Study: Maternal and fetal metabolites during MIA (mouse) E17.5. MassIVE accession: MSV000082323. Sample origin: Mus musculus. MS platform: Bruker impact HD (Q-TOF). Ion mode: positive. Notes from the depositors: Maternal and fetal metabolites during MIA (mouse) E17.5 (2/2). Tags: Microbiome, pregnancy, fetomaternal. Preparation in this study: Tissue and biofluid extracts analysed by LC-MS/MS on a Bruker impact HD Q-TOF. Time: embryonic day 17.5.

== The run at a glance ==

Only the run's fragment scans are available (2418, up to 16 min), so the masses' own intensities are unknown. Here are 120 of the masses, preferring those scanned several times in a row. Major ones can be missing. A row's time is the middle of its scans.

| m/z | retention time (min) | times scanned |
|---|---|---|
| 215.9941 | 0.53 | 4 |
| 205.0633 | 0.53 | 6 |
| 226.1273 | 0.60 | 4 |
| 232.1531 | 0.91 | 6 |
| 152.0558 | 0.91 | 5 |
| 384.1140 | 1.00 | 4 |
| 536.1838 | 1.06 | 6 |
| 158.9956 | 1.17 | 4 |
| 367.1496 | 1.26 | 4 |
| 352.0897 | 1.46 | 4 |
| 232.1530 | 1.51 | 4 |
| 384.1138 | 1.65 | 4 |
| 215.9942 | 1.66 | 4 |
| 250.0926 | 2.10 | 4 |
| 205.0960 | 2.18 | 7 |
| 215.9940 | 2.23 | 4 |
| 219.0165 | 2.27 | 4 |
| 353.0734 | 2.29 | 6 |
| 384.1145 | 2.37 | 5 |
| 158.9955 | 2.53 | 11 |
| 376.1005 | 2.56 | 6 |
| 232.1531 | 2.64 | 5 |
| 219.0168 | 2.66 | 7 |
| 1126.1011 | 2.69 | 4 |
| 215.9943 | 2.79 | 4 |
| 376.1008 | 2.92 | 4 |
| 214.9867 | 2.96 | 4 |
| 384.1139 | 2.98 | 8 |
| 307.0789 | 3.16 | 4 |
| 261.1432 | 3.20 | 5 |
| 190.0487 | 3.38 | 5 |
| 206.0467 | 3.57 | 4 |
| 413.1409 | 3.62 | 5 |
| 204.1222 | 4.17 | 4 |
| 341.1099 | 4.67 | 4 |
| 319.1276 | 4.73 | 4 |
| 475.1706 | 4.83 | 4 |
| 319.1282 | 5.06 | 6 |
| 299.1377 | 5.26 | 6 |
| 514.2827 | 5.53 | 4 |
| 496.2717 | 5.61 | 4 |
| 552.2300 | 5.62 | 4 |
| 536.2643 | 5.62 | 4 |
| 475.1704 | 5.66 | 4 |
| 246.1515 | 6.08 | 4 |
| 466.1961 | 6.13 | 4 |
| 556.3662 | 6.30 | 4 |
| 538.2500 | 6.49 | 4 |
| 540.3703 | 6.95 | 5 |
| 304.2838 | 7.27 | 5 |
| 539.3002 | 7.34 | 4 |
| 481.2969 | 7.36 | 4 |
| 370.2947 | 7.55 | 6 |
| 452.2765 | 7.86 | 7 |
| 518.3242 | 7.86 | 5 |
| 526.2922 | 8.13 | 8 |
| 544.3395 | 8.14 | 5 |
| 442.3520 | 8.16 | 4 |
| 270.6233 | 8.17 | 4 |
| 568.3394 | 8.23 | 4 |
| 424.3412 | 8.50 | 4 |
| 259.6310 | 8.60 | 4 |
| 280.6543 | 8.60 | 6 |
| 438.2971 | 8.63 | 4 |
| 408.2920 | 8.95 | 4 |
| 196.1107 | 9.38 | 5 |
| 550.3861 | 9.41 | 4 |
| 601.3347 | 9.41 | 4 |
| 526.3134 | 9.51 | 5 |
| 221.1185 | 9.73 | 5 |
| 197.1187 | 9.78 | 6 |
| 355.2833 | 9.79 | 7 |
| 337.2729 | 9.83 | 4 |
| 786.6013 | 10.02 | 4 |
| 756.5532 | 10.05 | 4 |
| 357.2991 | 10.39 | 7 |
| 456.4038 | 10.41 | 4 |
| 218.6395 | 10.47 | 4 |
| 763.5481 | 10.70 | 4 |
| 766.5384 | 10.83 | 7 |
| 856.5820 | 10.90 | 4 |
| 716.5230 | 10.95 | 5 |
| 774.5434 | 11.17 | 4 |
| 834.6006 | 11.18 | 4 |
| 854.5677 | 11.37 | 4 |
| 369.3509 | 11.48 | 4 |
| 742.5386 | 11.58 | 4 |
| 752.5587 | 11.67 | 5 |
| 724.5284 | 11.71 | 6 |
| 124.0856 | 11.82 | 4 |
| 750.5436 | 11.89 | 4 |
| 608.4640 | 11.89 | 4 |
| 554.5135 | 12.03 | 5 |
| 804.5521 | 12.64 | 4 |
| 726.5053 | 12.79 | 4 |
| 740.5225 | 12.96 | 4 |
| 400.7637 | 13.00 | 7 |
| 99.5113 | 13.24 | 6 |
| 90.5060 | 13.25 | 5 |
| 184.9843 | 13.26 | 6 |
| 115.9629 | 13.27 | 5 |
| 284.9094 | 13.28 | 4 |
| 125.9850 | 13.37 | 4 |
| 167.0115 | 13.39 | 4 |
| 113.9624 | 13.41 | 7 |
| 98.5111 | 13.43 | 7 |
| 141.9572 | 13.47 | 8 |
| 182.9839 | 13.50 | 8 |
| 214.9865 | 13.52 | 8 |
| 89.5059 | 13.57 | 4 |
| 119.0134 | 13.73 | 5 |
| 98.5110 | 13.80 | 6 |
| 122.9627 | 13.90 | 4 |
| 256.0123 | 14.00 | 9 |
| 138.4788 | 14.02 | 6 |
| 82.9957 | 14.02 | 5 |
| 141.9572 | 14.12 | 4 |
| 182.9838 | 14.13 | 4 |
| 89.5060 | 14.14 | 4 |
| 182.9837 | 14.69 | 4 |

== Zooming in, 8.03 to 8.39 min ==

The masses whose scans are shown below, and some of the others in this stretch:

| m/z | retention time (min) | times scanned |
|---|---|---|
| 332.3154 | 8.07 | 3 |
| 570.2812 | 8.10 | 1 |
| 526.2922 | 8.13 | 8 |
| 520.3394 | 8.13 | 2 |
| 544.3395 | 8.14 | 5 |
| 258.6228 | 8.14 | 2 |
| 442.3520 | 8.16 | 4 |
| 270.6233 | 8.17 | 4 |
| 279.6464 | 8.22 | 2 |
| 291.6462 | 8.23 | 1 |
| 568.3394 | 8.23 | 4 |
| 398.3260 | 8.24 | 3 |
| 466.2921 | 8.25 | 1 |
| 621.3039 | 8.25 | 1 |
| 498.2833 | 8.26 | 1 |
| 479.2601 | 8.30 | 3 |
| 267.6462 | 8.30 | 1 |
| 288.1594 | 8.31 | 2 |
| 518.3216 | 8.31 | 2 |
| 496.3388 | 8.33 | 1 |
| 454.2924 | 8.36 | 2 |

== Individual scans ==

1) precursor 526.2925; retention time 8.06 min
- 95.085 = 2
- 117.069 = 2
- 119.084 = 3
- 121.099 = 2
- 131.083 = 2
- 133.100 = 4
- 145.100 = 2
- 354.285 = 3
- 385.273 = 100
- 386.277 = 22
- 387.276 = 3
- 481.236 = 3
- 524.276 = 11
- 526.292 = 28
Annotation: lysophosphatidylethanolamine; LPE 22:6; C27H44NO7P; [M+H]+.
Fragment ions:
526.292 C27H45NO7P+ (precursor)
385.273 C25H37O3+

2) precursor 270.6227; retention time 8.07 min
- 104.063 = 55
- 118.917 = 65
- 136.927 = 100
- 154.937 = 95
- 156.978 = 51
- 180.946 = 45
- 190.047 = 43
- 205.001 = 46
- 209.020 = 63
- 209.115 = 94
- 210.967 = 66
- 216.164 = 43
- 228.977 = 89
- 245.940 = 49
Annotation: Reads as inorganic or metal-containing ion.

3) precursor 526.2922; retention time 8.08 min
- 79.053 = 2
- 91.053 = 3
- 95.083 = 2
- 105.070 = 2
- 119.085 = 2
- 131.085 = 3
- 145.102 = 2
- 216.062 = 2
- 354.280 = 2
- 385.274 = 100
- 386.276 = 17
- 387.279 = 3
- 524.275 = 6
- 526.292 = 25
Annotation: LPE 22:6, C27H44NO7P, [M+H]+; lysophosphatidylethanolamine by its class-specific fragments.

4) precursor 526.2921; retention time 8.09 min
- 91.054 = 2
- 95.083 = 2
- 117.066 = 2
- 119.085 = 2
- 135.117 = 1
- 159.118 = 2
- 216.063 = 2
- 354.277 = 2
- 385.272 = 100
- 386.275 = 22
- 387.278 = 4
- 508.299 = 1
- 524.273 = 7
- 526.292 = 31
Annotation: lysophosphatidylethanolamine; LPE 22:6; C27H44NO7P; [M+H]+. The chain is known only by its carbons and double bonds.
Fragment ions:
526.292 C27H45NO7P+ (precursor)
385.272 C25H37O3+

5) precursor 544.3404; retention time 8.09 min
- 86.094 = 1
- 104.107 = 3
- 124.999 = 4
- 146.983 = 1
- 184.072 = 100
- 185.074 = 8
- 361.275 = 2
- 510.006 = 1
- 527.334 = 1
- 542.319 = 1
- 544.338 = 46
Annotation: [M+H]+ of LPC 20:4, C28H50NO7P (rule-based lipid annotation). Double-bond position and branching are not determined.
Fragment ions:
544.338 C28H51NO7P+ (precursor)
184.072 C5H15NO4P+
124.999 C2H6O4P+

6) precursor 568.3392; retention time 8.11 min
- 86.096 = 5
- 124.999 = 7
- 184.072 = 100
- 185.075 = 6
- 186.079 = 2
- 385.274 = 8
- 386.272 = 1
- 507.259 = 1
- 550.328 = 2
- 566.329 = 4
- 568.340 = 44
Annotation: Likely the lipid LPC 22:6 (C30H50NO7P, [M+H]+).
Fragment ions:
568.340 C30H51NO7P+ (precursor)
184.072 C5H15NO4P+
124.999 C2H6O4P+
86.096 C5H12N+

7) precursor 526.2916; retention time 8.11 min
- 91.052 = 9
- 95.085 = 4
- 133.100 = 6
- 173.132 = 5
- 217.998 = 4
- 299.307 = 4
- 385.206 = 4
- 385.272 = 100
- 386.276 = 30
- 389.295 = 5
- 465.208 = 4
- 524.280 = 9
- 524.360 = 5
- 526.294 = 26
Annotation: Fragments are those of a lysophosphatidylethanolamine. Mass fits LPE 22:6, C27H44NO7P, as [M+H]+.
Fragment ions:
526.294 C27H45NO7P+ (precursor)
385.272 C25H37O3+
173.132 C13H17+
133.100 C10H13+
95.085 C7H11+

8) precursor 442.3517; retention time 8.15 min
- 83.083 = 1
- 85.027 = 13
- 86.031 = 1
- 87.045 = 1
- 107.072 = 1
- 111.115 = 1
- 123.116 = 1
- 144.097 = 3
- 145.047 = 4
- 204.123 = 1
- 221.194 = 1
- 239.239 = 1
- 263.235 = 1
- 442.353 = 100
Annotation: Ion formula C25H48NO5+; adduct and structure open. Class: Fatty Acyls. This scan alone may not settle the call.
Fragment ions:
442.353 C25H48NO5+ (precursor)
263.235 C18H31O+
204.123 C9H18NO4+
123.116 C9H15+
85.027 C4H5O2+

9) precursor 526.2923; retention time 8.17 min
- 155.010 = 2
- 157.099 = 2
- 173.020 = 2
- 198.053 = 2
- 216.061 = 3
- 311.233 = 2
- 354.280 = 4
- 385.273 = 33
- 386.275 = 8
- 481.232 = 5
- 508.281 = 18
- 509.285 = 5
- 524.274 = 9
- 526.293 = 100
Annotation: Level 3: LPE 22:6 | C27H44NO7P | [M+H]+.
Fragment ions:
526.293 C27H45NO7P+ (precursor)
508.281 C27H43NO6P+ loss of H2O
481.232 C25H38O7P+ loss of C2H7N
385.273 C25H37O3+
216.061 C5H15NO6P+
198.053 C12H8NO2+
173.020 C3H10O6P+
155.010 C3H8O5P+

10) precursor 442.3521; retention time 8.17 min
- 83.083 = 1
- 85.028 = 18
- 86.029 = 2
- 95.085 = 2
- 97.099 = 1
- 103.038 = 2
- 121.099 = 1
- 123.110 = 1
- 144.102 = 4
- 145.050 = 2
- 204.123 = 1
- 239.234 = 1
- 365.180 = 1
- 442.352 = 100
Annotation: acylcarnitine; CAR 18:1;O; C25H47NO5; [M+H]+. The places of the oxygens and of any double bond are not determined.
Fragment ions:
442.352 C25H48NO5+ (precursor)
239.234 C16H31O+
204.123 C9H18NO4+
103.038 C4H7O3+
95.085 C7H11+
85.028 C4H5O2+

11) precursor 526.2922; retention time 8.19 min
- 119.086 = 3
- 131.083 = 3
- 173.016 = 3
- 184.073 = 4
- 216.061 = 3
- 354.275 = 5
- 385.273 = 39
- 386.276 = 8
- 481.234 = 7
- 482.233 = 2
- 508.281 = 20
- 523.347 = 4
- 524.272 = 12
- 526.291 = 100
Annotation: Ion formula C27H45NO7P+; adduct and structure open. Class: Glycerophospholipids.
Fragment ions:
526.291 C27H45NO7P+ (precursor)
508.281 C27H43NO6P+ loss of H2O
481.234 C25H38O7P+ loss of C2H7N
385.273 C25H37O3+
216.061 C5H15NO6P+
184.073 C5H15NO4P+
119.086 C9H11+

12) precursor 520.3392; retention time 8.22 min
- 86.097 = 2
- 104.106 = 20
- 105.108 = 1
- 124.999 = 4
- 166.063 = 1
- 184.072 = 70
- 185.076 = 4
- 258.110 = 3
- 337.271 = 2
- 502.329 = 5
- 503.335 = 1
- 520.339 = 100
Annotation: [M+H]+ of LPC 18:2, C26H50NO7P (rule-based lipid annotation).
Fragment ions:
520.339 C26H51NO7P+ (precursor)
502.329 C26H49NO6P+ loss of H2O
258.110 C15H16NO3+
184.072 C5H15NO4P+
124.999 C2H6O4P+
104.106 C5H14NO+

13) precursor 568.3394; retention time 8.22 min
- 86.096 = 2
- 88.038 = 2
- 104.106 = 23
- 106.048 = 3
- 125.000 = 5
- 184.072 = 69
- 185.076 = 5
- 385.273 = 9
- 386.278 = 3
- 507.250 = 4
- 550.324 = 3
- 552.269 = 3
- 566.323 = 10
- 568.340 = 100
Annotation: lysophosphatidylcholine; LPC 22:6; C30H50NO7P; [M+H]+.
Fragment ions:
568.340 C30H51NO7P+ (precursor)
550.324 C30H49NO6P+ loss of H2O
385.273 C25H37O3+
184.072 C5H15NO4P+
125.000 C2H6O4P+
106.048 C3H8NO3+
104.106 C5H14NO+

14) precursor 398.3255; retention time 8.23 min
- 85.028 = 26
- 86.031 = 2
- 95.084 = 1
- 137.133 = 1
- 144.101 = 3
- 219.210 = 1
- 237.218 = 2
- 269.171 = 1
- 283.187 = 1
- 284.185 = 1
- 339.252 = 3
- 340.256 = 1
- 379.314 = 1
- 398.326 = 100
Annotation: CAR 16:1, C23H43NO4, [M+H]+; acylcarnitine by its class-specific fragments.
Fragment ions:
398.326 C23H44NO4+ (precursor)
339.252 C20H35O4+ loss of C3H9N
219.210 C16H27+
144.101 C7H14NO2+
85.028 C4H5O2+

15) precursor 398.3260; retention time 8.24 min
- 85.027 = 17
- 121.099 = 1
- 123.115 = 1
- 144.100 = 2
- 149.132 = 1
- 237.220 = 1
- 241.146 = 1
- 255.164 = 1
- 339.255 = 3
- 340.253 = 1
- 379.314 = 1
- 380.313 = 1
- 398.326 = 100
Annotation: Likely formula C23H44NO4 ([M]+, ion C23H44NO4+). Class: Fatty Acyls.
Fragment ions:
398.326 C23H44NO4+ (precursor)
237.220 C16H29O+
144.100 C7H14NO2+
85.027 C4H5O2+

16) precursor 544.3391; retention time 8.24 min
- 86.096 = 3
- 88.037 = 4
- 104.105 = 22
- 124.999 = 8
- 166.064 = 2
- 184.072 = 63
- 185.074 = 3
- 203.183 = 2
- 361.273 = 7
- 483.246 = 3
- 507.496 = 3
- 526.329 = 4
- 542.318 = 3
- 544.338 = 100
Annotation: LPC 20:4, C28H50NO7P, [M+H]+; lysophosphatidylcholine by its class-specific fragments.
Fragment ions:
544.338 C28H51NO7P+ (precursor)
526.329 C28H49NO6P+ loss of H2O
361.273 C23H37O3+
184.072 C5H15NO4P+
124.999 C2H6O4P+
104.105 C5H14NO+
86.096 C5H12N+

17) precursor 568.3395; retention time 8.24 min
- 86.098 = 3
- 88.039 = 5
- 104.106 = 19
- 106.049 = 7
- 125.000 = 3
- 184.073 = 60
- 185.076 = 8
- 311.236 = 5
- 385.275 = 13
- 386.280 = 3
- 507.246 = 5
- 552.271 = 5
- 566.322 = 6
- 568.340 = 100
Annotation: Lipid: LPC 22:6 (C30H50NO7P, [M+H]+).
Fragment ions:
568.340 C30H51NO7P+ (precursor)
385.275 C28H35N+•
311.236 C22H31O+
184.073 C5H15NO4P+
125.000 C2H6O4P+
106.049 C3H8NO3+
104.106 C5H14NO+
88.039 C3H6NO2+

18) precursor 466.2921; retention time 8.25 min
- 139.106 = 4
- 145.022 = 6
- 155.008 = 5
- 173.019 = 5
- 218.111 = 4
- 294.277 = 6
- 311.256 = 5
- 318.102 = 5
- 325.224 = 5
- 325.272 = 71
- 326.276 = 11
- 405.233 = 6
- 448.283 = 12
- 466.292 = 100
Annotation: Lipid: LPE 17:1 (C22H44NO7P, [M+H]+).
Fragment ions:
466.292 C22H45NO7P+ (precursor)
325.272 C20H37O3+
311.256 C19H35O3+
294.277 C19H36NO+
173.019 C3H10O6P+

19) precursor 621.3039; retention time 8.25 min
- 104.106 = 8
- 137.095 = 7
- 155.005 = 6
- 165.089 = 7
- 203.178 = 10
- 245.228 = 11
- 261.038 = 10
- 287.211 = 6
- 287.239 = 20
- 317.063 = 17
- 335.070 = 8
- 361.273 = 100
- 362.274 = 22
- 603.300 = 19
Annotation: A weak lead: LPI 20:4, C29H49O12P, [M+H]+.
Fragment ions:
361.273 C23H37O3+
335.070 C9H20O11P+
317.063 C16H13O7+
261.038 C13H9O6+
203.178 C15H23+
137.095 C9H13O+

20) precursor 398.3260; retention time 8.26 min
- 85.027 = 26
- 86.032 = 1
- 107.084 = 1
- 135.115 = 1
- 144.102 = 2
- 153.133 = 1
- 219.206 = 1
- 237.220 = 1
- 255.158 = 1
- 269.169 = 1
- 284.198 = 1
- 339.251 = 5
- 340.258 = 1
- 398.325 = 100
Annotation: CAR 16:1, C23H43NO4, [M+H]+; acylcarnitine by its class-specific fragments.
Fragment ions:
398.325 C23H44NO4+ (precursor)
339.251 C20H35O4+ loss of C3H9N
144.102 C7H14NO2+
135.115 C10H15+
85.027 C4H5O2+

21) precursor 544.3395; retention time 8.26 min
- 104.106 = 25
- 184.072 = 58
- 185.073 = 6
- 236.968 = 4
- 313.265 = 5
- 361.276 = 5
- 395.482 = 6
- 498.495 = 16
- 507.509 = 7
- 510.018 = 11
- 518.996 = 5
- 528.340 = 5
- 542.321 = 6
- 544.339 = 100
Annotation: [M+H]+ of LPC 20:4, C28H50NO7P (rule-based lipid annotation). The chain is known only by its carbons and double bonds.
Fragment ions:
544.339 C28H51NO7P+ (precursor)
184.072 C5H15NO4P+
104.106 C5H14NO+

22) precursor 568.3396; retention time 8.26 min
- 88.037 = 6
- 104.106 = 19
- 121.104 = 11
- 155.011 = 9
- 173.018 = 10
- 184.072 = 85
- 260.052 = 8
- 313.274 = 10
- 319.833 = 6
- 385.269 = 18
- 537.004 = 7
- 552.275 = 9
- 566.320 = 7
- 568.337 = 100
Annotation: [M+H]+ of LPC 22:6, C30H50NO7P (rule-based lipid annotation).
Fragment ions:
568.337 C30H51NO7P+ (precursor)
184.072 C5H15NO4P+
104.106 C5H14NO+

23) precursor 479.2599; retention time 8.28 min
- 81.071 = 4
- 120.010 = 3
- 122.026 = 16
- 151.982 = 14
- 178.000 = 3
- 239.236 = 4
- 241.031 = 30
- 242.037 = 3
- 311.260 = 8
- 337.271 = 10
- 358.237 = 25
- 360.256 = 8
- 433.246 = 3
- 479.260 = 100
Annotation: Ion formula C22H43N2O5S2+; adduct and structure open. Class: Carboxylic acids and derivatives.
Fragment ions:
479.260 C22H43N2O5S2+ (precursor)
360.256 C19H38NO3S+
358.237 C19H36NO3S+
337.271 C21H37O3+
239.236 C16H31O+
151.982 C3H6NO2S2+
122.026 C3H8NO2S+
120.010 C3H6NO2S+

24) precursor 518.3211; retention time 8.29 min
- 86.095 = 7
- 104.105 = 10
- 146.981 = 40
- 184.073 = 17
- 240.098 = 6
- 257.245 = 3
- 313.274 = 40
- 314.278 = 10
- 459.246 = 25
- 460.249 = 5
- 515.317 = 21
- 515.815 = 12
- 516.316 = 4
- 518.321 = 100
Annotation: Likely the lipid LPC 16:0 (C24H50NO7P, [M+Na]+).
Fragment ions:
518.321 C24H50NNaO7P+ (precursor)
459.246 C21H41NaO7P+ loss of C3H9N
313.274 C19H37O3+
257.245 C16H33O2+
146.981 C2H5NaO4P+
104.105 C5H14NO+
86.095 C5H12N+

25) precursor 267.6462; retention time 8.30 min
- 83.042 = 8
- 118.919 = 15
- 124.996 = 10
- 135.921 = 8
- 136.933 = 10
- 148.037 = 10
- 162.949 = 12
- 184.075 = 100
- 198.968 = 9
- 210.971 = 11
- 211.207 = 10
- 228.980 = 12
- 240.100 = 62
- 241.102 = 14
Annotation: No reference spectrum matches. No confident formula.

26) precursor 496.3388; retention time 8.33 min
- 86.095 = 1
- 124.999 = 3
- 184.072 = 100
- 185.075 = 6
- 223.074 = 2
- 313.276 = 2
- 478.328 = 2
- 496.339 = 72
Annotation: Comes out with scan 24, and together they fit one molecule, C24H50NO7P, as [M+Na]+ there and [M+H]+ here. That would make the ion C24H51NO7P+.
Fragment ions:
496.339 C24H51NO7P+ (precursor)
184.072 C5H15NO4P+

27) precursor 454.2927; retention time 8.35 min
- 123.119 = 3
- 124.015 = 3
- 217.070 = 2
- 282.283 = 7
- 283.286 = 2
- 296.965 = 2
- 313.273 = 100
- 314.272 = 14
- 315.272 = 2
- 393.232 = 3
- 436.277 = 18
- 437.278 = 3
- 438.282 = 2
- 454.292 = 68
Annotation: Lipid: LPE 16:0 (C21H44NO7P, [M+H]+).
Fragment ions:
454.292 C21H45NO7P+ (precursor)
313.273 C19H37O3+

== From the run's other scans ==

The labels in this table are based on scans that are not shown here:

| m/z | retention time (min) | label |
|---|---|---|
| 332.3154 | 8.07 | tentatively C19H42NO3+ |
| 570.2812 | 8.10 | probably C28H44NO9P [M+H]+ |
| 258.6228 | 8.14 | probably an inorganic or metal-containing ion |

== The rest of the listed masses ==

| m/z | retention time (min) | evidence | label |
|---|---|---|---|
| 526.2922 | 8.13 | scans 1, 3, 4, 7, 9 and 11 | LPE 22:6, C27H44NO7P [M+H]+ |
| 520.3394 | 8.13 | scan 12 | LPC 18:2, C26H50NO7P [M+H]+ |
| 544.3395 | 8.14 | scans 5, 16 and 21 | LPC 20:4, C28H50NO7P [M+H]+ |
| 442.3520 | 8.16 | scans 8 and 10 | CAR 18:1;O, C25H47NO5 [M+H]+ |
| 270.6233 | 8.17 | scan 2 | probably an inorganic or metal-containing ion |
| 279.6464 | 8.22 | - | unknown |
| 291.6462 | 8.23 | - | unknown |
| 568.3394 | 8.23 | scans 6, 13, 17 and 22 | likely LPC 22:6, C30H50NO7P [M+H]+ |
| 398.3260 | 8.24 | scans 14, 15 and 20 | CAR 16:1, C23H43NO4 [M+H]+ |
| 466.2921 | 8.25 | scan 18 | LPE 17:1, C22H44NO7P [M+H]+ |
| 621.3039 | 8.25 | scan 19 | tentatively LPI 20:4, C29H49O12P [M+H]+ |
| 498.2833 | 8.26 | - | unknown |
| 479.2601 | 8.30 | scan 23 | C22H43N2O5S2+ |
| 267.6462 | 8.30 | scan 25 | unknown |
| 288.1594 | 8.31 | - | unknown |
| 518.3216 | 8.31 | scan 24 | likely LPC 16:0, C24H50NO7P [M+Na]+ |
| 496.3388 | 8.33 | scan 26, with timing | probably [M+H]+ of the molecule that gives 518.3216 (likely LPC 16:0) |
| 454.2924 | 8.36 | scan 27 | LPE 16:0, C21H44NO7P [M+H]+ |

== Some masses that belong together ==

- At 8.31 min, 2 masses probably come from one molecule, likely LPC 16:0 (C24H50NO7P): 518.3216 [M+Na]+ and 496.3388 [M+H]+.